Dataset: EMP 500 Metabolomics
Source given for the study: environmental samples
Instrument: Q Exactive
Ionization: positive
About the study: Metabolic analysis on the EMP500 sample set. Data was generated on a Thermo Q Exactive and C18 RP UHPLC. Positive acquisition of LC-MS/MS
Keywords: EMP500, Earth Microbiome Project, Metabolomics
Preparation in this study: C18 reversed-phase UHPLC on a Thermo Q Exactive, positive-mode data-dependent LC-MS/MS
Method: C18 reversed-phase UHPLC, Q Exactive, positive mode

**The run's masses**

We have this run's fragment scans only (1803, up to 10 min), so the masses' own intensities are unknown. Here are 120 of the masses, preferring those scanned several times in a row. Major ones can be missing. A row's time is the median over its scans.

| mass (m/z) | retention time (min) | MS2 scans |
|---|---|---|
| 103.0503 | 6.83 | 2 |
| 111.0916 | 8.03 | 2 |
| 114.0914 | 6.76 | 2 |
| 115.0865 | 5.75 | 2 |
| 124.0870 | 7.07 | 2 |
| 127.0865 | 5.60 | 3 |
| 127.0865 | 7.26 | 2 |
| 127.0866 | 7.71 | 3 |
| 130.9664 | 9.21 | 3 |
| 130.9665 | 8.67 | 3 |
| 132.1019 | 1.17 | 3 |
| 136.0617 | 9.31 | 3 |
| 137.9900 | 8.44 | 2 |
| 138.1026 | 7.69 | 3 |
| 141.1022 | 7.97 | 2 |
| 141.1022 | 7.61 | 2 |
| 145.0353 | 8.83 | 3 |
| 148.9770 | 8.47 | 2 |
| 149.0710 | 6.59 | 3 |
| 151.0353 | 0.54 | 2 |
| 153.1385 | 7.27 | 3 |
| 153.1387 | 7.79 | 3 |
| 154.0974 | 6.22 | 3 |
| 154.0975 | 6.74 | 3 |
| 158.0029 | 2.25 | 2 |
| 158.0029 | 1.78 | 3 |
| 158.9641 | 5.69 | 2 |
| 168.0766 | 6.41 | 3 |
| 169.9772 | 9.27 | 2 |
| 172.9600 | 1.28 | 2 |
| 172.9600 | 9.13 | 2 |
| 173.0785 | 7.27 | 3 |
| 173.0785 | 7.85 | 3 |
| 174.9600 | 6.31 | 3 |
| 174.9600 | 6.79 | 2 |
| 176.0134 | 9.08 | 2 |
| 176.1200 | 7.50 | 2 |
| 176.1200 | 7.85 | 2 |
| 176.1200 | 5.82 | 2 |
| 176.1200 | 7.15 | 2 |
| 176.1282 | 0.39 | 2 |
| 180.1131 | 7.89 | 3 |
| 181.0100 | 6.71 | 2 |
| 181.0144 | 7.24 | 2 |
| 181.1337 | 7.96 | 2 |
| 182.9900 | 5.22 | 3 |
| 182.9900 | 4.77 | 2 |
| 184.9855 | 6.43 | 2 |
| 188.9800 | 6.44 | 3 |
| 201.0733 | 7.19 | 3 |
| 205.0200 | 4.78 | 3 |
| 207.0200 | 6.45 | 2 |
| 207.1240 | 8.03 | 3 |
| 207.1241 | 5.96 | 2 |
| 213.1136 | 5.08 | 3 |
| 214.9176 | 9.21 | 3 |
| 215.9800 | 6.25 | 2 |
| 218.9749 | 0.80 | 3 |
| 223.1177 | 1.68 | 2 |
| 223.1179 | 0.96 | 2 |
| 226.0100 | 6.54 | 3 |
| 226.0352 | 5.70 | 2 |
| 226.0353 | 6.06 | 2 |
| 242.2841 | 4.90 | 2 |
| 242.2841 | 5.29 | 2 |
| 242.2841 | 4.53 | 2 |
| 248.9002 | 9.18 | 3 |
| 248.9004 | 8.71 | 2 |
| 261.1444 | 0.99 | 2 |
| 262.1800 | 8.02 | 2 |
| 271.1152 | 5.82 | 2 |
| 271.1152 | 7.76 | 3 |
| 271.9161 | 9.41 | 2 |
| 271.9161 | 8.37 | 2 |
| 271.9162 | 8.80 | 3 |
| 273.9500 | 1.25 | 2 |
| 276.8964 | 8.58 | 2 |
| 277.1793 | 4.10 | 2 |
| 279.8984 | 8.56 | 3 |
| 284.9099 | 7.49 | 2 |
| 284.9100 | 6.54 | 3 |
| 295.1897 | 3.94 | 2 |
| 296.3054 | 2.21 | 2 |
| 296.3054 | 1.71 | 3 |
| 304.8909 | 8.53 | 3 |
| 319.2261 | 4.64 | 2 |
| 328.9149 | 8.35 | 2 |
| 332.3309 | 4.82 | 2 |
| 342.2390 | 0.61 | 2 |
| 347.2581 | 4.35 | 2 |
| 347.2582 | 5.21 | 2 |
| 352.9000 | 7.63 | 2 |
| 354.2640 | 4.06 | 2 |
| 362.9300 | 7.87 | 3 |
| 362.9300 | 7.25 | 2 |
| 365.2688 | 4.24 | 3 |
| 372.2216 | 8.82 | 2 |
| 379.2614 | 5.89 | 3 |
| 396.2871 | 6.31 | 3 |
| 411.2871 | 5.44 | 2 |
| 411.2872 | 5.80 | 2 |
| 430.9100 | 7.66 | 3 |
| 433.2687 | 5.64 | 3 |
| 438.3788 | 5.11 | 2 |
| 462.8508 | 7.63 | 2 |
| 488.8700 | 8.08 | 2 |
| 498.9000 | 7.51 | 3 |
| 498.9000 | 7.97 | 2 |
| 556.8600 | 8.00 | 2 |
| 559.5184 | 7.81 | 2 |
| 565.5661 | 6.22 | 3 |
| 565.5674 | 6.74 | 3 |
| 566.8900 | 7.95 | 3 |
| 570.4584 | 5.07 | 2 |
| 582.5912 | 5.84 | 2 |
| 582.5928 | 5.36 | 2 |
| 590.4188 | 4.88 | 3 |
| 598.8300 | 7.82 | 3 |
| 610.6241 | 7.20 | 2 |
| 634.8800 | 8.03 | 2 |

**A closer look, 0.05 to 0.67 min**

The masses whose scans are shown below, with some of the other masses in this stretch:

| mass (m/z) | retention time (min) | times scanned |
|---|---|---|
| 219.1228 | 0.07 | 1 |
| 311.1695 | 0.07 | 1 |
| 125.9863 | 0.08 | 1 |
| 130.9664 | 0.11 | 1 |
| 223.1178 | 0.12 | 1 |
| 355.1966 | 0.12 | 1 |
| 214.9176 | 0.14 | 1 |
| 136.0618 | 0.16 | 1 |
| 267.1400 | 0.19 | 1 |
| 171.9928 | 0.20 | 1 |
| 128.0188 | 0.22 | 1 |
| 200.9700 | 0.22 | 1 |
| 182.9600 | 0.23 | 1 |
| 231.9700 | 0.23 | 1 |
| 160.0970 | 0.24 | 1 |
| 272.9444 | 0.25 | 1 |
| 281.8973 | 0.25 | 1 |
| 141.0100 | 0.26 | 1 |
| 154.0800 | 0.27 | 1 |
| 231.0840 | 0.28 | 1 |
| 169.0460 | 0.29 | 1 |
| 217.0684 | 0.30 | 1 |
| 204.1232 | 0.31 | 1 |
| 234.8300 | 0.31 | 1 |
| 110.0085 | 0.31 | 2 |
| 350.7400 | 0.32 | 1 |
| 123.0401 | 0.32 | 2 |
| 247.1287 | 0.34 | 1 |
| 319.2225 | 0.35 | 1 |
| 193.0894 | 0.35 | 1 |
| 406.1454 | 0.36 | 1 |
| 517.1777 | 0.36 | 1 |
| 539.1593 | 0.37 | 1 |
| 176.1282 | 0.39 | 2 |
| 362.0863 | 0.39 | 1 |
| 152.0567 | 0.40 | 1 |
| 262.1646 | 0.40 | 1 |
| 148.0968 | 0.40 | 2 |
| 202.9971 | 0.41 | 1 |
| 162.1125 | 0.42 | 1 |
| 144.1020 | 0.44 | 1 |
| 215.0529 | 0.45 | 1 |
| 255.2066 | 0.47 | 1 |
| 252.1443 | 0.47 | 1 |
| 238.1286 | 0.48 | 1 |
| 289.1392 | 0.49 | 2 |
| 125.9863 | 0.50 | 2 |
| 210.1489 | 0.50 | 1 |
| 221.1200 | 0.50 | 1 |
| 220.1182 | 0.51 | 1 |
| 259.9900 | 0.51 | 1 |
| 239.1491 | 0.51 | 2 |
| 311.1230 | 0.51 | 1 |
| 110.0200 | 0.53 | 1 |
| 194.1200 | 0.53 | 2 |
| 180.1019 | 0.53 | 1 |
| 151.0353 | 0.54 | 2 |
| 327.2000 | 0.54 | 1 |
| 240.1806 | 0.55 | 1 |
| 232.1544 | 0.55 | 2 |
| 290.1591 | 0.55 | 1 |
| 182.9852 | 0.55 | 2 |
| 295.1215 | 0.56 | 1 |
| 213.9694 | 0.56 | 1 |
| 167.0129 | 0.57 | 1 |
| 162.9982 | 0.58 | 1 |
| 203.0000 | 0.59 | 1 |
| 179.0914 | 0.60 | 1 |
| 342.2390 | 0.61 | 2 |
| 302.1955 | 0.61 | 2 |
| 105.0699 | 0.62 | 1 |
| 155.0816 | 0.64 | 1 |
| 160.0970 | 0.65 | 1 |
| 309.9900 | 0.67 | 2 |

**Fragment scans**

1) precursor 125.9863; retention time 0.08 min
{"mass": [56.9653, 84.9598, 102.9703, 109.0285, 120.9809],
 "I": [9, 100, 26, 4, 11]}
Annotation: Reads as calcium adduct ion (CaC3H4NO2+).

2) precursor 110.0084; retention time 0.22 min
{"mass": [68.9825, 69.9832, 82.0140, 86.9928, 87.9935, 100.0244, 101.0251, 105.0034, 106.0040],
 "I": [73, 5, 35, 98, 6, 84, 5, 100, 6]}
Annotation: Reads as magnesium adduct ion (MgC3H4NO2+).

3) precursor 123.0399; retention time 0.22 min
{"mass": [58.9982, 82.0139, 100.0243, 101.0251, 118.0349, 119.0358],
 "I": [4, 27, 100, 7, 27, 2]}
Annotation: Reads as magnesium adduct ion (MgC4H7N2O+).

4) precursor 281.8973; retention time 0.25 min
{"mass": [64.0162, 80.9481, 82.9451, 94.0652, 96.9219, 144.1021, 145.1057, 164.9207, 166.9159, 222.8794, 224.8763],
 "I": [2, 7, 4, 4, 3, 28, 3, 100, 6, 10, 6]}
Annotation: Likely inorganic or metal-containing ion.

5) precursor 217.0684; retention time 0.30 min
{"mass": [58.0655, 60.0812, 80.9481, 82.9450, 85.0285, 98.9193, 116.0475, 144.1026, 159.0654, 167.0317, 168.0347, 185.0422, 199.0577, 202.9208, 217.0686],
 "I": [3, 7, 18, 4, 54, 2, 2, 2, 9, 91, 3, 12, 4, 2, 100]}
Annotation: Ion C7H14NaO6+, likely [M+Na]+ of C7H14O6; structure open.
Annotated peaks: 85.0285 C4H5O2+ | 159.0654 C7H11O4+ | 185.0422 C6H10NaO5+ (loss of CH4O) | 199.0577 C7H12NaO5+ (loss of H2O) | 217.0686 C7H14NaO6+ precursor

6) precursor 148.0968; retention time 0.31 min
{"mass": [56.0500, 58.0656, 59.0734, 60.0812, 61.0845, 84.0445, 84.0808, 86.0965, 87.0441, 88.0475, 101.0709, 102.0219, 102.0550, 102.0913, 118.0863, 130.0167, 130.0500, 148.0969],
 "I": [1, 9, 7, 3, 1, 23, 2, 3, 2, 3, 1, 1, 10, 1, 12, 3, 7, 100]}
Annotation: Composition C6H14NO3+; not identified further.
Annotated peaks: 56.0500 C3H6N+ (loss of C3H8O3) | 58.0656 C3H8N+ (loss of C3H6O3) | 60.0812 C3H10N+ (loss of C3H4O3) | 84.0445 C4H6NO+ | 84.0808 C5H10N+ (loss of CH2O2 + H2O) | 86.0965 C5H12N+ (loss of CH2O3) | 87.0441 C4H7O2+ (loss of C2H7NO) | 102.0550 C4H8NO2+ (loss of C2H6O) | 102.0913 C5H12NO+ (loss of CH2O2) | 118.0863 C5H12NO2+ (loss of CH2O) | 148.0969 C6H14NO3+ precursor

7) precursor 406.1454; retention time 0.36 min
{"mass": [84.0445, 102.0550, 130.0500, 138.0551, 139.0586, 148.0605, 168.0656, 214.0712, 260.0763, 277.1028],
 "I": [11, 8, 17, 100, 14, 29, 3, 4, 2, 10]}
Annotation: Best ion formula, uncertain: C15H24N3O10+.
Chance of each structure for C15H23N3O10 [M+H]+: H-Glu-Glu-Glu-OH, NC(CCC(=O)O)C(=O)NC(CCC(=O)O)C(=O)NC(CCC(=O)O)C(=O)O, p=25% | H-gamma-Glu-gamma-Glu-Glu-OH, NC(CCC(=O)NC(CCC(=O)NC(CCC(=O)O)C(=O)O)C(=O)O)C(=O)O, p=10% | something else, p=65%
Annotated peaks: 84.0445 C4H6NO+ | 102.0550 C4H8NO2+ | 130.0500 C5H8NO3+ | 138.0551 C7H8NO2+ | 148.0605 C5H10NO4+ | 214.0712 C9H12NO5+ | 277.1028 C10H17N2O7+

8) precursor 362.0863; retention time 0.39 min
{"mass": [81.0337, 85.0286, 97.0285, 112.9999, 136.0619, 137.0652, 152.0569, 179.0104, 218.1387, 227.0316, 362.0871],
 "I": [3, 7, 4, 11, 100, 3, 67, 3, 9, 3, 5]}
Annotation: Best ion formula, uncertain: C11H17N5O7P+.
Annotated peaks: 85.0286 C4H5O2+ | 97.0285 C5H5O2+ | 112.9999 CH6O4P+ | 136.0619 C5H6N5+ | 152.0569 C5H6N5O+ | 362.0871 C11H17N5O7P+ precursor

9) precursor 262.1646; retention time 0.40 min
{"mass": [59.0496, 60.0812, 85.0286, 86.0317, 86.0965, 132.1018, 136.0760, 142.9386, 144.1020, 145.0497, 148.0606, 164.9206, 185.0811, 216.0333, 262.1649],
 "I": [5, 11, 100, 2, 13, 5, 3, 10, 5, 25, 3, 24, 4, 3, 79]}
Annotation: Fragments are those of a acylcarnitine. Mass fits CAR 5:0;O, C12H23NO5, as [M+H]+.
Annotated peaks: 59.0496 C3H7O+ | 60.0812 C3H10N+ | 85.0286 C4H5O2+ | 86.0965 C5H12N+ | 132.1018 C6H14NO2+ | 144.1020 C7H14NO2+ | 145.0497 C6H9O4+ | 262.1649 C12H24NO5+ precursor

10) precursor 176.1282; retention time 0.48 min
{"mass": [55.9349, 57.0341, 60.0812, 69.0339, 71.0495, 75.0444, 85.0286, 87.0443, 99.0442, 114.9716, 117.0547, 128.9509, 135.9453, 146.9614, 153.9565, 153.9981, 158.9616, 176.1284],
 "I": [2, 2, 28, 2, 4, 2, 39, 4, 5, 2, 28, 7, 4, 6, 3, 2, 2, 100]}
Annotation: Composition C8H18NO3+; not identified further.
Chance of each structure for C8H18NO3 [M]+: (3-carboxy-2-methoxypropyl)-trimethylazanium, COC(CC(=O)O)C[N+](C)(C)C, p=11% | [(2R)-2-hydroxy-4-methoxy-4-oxobutyl]-trimethylazanium, COC(=O)CC(O)C[N+](C)(C)C, p=4% | something else, p=85%
Annotated peaks: 57.0341 C3H5O+ | 60.0812 C3H10N+ | 69.0339 C4H5O+ | 71.0495 C4H7O+ | 75.0444 C3H7O2+ | 85.0286 C4H5O2+ | 87.0443 C4H7O2+ (loss of C4H11NO) | 99.0442 C5H7O2+ | 117.0547 C5H9O3+ (loss of C3H9N) | 176.1284 C8H18NO3+ precursor

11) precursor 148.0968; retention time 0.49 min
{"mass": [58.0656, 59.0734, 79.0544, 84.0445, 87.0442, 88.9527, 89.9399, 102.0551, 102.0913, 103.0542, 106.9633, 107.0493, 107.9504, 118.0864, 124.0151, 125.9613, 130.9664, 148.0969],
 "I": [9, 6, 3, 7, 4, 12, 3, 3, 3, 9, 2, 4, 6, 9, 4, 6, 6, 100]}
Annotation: Best ion formula, uncertain: C6H14NO3+.

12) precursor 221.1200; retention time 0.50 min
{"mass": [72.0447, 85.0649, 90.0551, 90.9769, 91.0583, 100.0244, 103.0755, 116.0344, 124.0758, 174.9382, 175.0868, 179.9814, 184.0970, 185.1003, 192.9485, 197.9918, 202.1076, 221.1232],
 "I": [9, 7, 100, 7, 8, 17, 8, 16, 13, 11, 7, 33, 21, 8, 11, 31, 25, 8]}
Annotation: Ion C9H18NO5+, likely [M+H]+ of C9H17NO5; structure open. What was isolated is the M+1 isotope of that ion.

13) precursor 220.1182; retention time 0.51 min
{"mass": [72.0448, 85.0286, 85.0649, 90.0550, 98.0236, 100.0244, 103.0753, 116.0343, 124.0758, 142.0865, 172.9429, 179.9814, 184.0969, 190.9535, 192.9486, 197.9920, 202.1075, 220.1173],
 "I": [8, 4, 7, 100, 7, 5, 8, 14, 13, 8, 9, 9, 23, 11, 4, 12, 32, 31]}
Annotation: Putatively pantothenic acid (C9H17NO5, [M+H]+): CC(C)(CO)C(O)C(=O)NCCC(=O)O.
Annotated peaks: 72.0448 C3H6NO+ | 85.0649 C5H9O+ | 90.0550 C3H8NO2+ | 98.0236 C4H4NO2+ | 103.0753 C5H11O2+ (*C(O)C(C)(C)CO) | 116.0343 C4H6NO3+ (*C(=O)NCCC(=O)O) | 124.0758 C7H10NO+ | 142.0865 C7H12NO2+ (loss of C2H6O3) | 184.0969 C9H14NO3+ (loss of 2 H2O) | 202.1075 C9H16NO4+ (loss of H2O) | 220.1173 C9H18NO5+ precursor

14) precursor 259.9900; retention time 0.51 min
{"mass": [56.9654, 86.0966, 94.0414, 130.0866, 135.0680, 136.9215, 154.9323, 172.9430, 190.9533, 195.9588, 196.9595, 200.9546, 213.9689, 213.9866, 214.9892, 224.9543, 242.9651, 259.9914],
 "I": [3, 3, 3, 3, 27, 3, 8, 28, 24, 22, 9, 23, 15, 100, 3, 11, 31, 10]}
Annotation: Likely 3-Bromo-tyrosine, NC(Cc1ccc(O)c(Br)c1)C(=O)O (C9H10BrNO3, [M+H]+).
Chance of each structure for C9H10BrNO3 [M+H]+: 3-Bromo-tyrosine, NC(Cc1ccc(O)c(Br)c1)C(=O)O, p=72% | something else, p=28%
Annotated peaks: 135.0680 C8H9NO+• | 200.9546 C7H6BrO2+ (loss of C2H5NO) | 213.9866 C8H9BrNO+ (loss of CH2O2) | 224.9543 C9H6BrO2+ (loss of H2O + NH3) | 242.9651 C9H8BrO3+ (loss of NH3) | 259.9914 C9H11BrNO3+ precursor

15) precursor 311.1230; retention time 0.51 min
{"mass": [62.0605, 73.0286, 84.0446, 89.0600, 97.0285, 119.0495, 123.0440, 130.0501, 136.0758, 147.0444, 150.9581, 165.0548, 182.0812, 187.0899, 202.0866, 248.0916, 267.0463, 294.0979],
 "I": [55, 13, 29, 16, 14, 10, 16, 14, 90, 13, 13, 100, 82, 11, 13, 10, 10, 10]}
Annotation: Level 3: C14H18N2O6 | [M+H]+ | Glutamyltyrosine or isomer | NC(CCC(O)=NC(Cc1ccc(O)cc1)C(=O)O)C(=O)O.
Annotated peaks: 84.0446 C4H6NO+ | 119.0495 C8H7O+ | 123.0440 C7H7O2+ | 130.0501 C5H8NO3+ | 136.0758 C8H10NO+ | 147.0444 C9H7O2+ | 165.0548 C9H9O3+ | 182.0812 C9H12NO3+ | 202.0866 C12H12NO2+ | 248.0916 C13H14NO4+ (loss of CH5NO2) | 294.0979 C14H16NO6+ (loss of NH3)

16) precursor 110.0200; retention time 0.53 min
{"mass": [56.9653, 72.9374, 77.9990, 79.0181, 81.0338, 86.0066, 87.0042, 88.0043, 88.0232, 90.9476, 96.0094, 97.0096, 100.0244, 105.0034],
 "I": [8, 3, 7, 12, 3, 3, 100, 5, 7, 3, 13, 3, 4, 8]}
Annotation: Likely inorganic or metal-containing ion. A better scan would help confirm this.

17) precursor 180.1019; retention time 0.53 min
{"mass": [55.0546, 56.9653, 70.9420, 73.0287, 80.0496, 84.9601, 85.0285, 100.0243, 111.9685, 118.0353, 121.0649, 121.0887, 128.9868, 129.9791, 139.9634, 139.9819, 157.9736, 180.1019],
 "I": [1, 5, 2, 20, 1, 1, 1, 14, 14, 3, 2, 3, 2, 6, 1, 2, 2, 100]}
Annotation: Best ion formula, uncertain: C10H14NO2+.

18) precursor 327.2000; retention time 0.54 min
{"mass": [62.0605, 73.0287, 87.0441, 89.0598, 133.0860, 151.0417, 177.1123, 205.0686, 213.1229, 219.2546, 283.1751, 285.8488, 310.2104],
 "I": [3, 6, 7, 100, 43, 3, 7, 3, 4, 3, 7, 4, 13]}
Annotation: Likely heptaethylene glycol, OCCOCCOCCOCCOCCOCCOCCO (C14H30O8, [M+H]+).
Chance of each structure for C14H30O8 [M+H]+: heptaethylene glycol, OCCOCCOCCOCCOCCOCCOCCO, p=73% | something else, p=27%
Annotated peaks: 73.0287 C3H5O2+ | 87.0441 C4H7O2+ | 89.0598 C4H9O2+ (*CCOCCO) | 133.0860 C6H13O3+ (*CCOCCOCCO) | 177.1123 C8H17O4+ (*CCOCCOCCOCCO) | 283.1751 C12H27O7+ (loss of C2H4O)

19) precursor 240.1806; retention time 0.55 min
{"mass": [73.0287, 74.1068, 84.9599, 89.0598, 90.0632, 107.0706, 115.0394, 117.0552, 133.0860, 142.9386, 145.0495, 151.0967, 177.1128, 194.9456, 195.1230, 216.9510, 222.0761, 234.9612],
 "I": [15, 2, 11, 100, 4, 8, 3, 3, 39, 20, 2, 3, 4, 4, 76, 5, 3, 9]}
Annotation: Tentatively 3,6,9,12-Tetraoxatetradecan-1-ol, CCOCCOCCOCCOCCO (C10H22O5, [M+NH4]+). Likely class: Organooxygen compounds.
Chance of each structure for C10H22O5 [M+NH4]+: 3,6,9,12-Tetraoxatetradecan-1-ol, CCOCCOCCOCCOCCO, p=52% | something else, p=48%
Annotated peaks: 73.0287 C3H5O2+ | 89.0598 C4H9O2+ | 107.0706 C4H11O3+ | 177.1128 C8H17O4+ | 195.1230 C8H19O5+ (loss of C2H7N)

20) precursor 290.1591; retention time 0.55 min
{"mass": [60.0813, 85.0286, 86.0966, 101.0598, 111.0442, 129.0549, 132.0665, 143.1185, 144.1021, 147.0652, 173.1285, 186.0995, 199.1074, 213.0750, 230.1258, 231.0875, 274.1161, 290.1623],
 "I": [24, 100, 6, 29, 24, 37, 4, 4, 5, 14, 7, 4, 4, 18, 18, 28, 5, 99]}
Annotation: [M+H]+ of CAR 6:1;O2, C13H23NO6 (rule-based lipid annotation). The places of the oxygens and of any double bond are not determined.
Annotated peaks: 60.0813 C3H10N+ | 85.0286 C4H5O2+ | 86.0966 C5H12N+ | 101.0598 C5H9O2+ | 111.0442 C6H7O2+ | 129.0549 C6H9O3+ | 144.1021 C7H14NO2+ | 147.0652 C6H11O4+ | 213.0750 C10H13O5+ | 231.0875 C10H15O6+ (loss of C3H9N) | 290.1623 C13H24NO6+ precursor

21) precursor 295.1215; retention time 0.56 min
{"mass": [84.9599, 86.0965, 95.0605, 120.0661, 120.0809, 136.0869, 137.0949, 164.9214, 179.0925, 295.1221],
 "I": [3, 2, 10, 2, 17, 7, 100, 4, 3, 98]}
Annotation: Fragments with one fitting formula: 120.0809 C8H10N+, 95.0605 C5H7N2+. Ranked ion formulas (unconfirmed): C13H19N4O2S+ 0.12.

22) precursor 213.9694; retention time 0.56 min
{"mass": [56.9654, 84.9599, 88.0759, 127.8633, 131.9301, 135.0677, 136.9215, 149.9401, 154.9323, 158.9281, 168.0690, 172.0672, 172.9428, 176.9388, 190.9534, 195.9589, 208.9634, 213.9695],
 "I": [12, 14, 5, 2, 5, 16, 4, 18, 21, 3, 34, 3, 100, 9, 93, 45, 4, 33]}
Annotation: Likely inorganic or metal-containing ion.

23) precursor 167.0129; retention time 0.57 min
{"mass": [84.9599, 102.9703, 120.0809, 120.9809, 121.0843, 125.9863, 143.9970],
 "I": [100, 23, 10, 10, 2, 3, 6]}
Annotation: Likely inorganic or metal-containing ion.

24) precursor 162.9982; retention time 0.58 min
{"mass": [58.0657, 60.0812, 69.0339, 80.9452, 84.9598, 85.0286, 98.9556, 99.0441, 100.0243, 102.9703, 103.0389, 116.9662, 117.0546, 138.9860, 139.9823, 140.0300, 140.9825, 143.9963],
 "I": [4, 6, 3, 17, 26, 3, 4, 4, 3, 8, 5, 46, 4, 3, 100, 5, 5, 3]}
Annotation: Likely inorganic or metal-containing ion. A better scan would help confirm this.

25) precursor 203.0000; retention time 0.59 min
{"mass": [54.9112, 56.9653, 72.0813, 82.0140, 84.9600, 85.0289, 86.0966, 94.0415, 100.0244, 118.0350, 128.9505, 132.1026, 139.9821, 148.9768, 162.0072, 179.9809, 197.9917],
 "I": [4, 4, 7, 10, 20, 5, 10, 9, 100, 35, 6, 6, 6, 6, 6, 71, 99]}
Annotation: Fragments with one fitting formula: 85.0289 C4H5O2+.

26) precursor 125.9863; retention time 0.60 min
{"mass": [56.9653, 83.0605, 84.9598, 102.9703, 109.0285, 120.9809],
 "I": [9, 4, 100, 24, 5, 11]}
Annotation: Reads as calcium adduct ion (CaC3H4NO2+).

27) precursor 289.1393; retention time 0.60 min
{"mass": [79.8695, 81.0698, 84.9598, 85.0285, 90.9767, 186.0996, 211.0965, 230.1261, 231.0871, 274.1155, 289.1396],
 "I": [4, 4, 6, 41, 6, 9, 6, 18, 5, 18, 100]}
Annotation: Best ion formula, uncertain: C12H21N2O6+.
Chance of each structure for C12H20N2O6 [M+H]+: CNC1=C(OC)C(=NC(CO)C(=O)O)CC(O)(CO)C1, p=18% | COC1=C(N)CC(O)(CO)CC1=NC(C(=O)O)C(C)O, p=6% | something else, p=76%
Annotated peaks: 81.0698 C6H9+ | 85.0285 C4H5O2+ | 211.0965 C11H15O4+ (loss of CH6N2O2) | 231.0871 C10H15O6+ (loss of C2H6N2) | 274.1155 C11H18N2O6+• | 289.1396 C12H21N2O6+ precursor

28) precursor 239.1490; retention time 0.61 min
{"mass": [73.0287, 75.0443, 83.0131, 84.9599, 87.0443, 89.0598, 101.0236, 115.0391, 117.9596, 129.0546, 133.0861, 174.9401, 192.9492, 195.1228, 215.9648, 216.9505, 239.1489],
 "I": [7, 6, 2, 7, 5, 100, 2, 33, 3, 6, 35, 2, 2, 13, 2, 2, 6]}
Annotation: Likely pentaethylene glycol, OCCOCCOCCOCCOCCO (C10H22O6, [M+H]+).
Chance of each structure for C10H22O6 [M+H]+: pentaethylene glycol, OCCOCCOCCOCCOCCO, p=84% | something else, p=16%
Annotated peaks: 73.0287 C3H5O2+ | 75.0443 C3H7O2+ | 87.0443 C4H7O2+ | 89.0598 C4H9O2+ (*CCOCCO) | 115.0391 C5H7O3+ | 129.0546 C6H9O3+ | 133.0861 C6H13O3+ (*CCOCCOCCO) | 195.1228 C8H19O5+ (loss of C2H4O) | 239.1489 C10H23O6+ precursor

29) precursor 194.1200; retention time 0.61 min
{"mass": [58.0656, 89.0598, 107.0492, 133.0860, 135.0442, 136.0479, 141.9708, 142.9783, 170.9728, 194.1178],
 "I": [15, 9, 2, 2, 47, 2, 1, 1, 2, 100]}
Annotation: Ion C11H16NO2+, likely [M+H]+ of C11H15NO2; structure open.
Chance of each structure for C11H15NO2 [M+H]+: Butyl 4-aminobenzoate, CCCCOC(=O)c1ccc(N)cc1, p=20% | pentyl pyridine-4-carboxylate, CCCCCOC(=O)c1ccncc1, p=4% | something else, p=76%
Annotated peaks: 58.0656 C3H8N+ | 107.0492 C7H7O+ (loss of C4H9NO) | 135.0442 C8H7O2+ (loss of C3H9N) | 194.1178 C11H16NO2+ precursor

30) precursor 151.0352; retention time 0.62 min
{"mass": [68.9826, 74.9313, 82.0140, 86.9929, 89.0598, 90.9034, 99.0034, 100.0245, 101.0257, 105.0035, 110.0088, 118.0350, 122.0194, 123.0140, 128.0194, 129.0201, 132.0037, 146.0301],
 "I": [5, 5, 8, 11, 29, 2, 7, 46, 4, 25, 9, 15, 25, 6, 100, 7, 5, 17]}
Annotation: Reads as magnesium adduct ion (MgC5H7N2O2+).

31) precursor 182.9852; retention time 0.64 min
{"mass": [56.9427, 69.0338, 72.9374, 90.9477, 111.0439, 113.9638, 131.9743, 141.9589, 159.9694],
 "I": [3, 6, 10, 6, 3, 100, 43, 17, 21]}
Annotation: Likely inorganic or metal-containing ion.

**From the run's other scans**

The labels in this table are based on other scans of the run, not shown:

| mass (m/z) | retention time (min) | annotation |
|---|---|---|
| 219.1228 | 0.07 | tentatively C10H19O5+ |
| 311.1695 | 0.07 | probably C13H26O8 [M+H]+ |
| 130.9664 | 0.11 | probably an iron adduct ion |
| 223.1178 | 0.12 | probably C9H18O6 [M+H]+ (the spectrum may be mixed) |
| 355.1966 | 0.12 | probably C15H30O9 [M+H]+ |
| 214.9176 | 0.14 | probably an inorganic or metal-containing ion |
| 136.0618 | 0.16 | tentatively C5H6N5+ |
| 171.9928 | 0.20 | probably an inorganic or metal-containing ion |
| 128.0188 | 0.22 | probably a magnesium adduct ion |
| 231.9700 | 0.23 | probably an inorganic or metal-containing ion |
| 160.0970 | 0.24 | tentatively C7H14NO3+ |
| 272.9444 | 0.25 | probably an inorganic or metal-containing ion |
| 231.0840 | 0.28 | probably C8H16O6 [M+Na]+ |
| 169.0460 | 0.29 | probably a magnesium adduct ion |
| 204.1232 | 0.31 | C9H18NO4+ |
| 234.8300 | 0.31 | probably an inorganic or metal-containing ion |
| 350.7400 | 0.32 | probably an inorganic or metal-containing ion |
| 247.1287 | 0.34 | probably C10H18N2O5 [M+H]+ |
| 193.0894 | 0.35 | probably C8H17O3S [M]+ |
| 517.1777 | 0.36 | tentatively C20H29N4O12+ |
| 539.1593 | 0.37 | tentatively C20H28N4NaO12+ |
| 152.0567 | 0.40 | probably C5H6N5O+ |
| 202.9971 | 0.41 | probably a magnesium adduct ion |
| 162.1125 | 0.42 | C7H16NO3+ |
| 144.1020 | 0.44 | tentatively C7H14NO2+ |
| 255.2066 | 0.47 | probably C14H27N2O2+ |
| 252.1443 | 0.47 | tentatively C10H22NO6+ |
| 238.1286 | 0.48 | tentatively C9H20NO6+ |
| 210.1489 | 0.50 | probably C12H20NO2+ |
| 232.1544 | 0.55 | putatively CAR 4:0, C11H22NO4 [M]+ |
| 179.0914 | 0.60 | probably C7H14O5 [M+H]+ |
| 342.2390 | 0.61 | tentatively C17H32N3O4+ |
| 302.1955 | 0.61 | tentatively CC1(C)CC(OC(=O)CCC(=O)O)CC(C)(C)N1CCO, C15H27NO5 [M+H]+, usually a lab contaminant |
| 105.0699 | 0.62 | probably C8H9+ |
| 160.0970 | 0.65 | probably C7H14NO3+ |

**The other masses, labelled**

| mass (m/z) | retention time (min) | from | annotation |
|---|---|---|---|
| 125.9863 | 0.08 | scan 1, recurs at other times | probably a calcium adduct ion (perhaps background, or a peak's tail) |
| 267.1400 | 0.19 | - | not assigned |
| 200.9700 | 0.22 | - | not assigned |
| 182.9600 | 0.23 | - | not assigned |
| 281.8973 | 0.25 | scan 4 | probably an inorganic or metal-containing ion |
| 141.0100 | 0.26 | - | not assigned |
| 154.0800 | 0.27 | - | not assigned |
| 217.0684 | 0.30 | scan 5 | probably C7H14O6 [M+Na]+ |
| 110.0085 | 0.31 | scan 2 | probably a magnesium adduct ion |
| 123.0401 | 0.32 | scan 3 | probably a magnesium adduct ion |
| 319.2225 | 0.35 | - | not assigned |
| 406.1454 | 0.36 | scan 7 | tentatively C15H24N3O10+ |
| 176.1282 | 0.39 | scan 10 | C8H18NO3+ |
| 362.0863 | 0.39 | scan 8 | tentatively C11H17N5O7P+ |
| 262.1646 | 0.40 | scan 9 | CAR 5:0;O, C12H23NO5 [M+H]+ |
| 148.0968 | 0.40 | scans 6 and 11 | C6H14NO3+ |
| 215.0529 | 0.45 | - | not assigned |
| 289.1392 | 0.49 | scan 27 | tentatively C12H21N2O6+ |
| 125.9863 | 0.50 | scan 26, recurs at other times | probably a calcium adduct ion (perhaps background, or a peak's tail) |
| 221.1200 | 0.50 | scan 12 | perhaps an isotope peak of C9H18NO5+ |
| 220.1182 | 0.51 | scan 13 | putatively pantothenic acid, C9H17NO5 [M+H]+ |
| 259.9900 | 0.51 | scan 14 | likely 3-Bromo-tyrosine, C9H10BrNO3 [M+H]+ |
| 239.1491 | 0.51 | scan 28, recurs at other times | likely pentaethylene glycol, C10H22O6 [M+H]+, usually a lab contaminant (perhaps background, or a peak's tail) |
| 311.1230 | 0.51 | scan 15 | tentatively Glutamyltyrosine or an isomer, C14H18N2O6 [M+H]+ |
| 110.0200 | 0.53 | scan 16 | probably an inorganic or metal-containing ion |
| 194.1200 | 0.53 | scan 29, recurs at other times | probably C11H15NO2 [M+H]+ (perhaps background, or a peak's tail) |
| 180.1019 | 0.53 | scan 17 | tentatively C10H14NO2+ |
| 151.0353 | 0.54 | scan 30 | probably a magnesium adduct ion |
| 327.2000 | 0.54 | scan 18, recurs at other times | likely heptaethylene glycol, C14H30O8 [M+H]+, usually a lab contaminant (perhaps background, or a peak's tail) |
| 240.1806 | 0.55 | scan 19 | tentatively 3,6,9,12-Tetraoxatetradecan-1-ol, C10H22O5 [M+NH4]+, usually a lab contaminant |
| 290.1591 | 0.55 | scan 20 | CAR 6:1;O2, C13H23NO6 [M+H]+ |
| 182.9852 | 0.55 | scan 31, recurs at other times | probably an inorganic or metal-containing ion (perhaps background, or a peak's tail) |
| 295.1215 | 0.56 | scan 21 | not assigned |
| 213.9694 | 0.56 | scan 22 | probably an inorganic or metal-containing ion |
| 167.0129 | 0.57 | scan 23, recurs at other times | probably an inorganic or metal-containing ion (perhaps background, or a peak's tail) |
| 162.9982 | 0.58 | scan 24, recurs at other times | probably an inorganic or metal-containing ion (perhaps background, or a peak's tail) |
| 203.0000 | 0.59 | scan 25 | not assigned |
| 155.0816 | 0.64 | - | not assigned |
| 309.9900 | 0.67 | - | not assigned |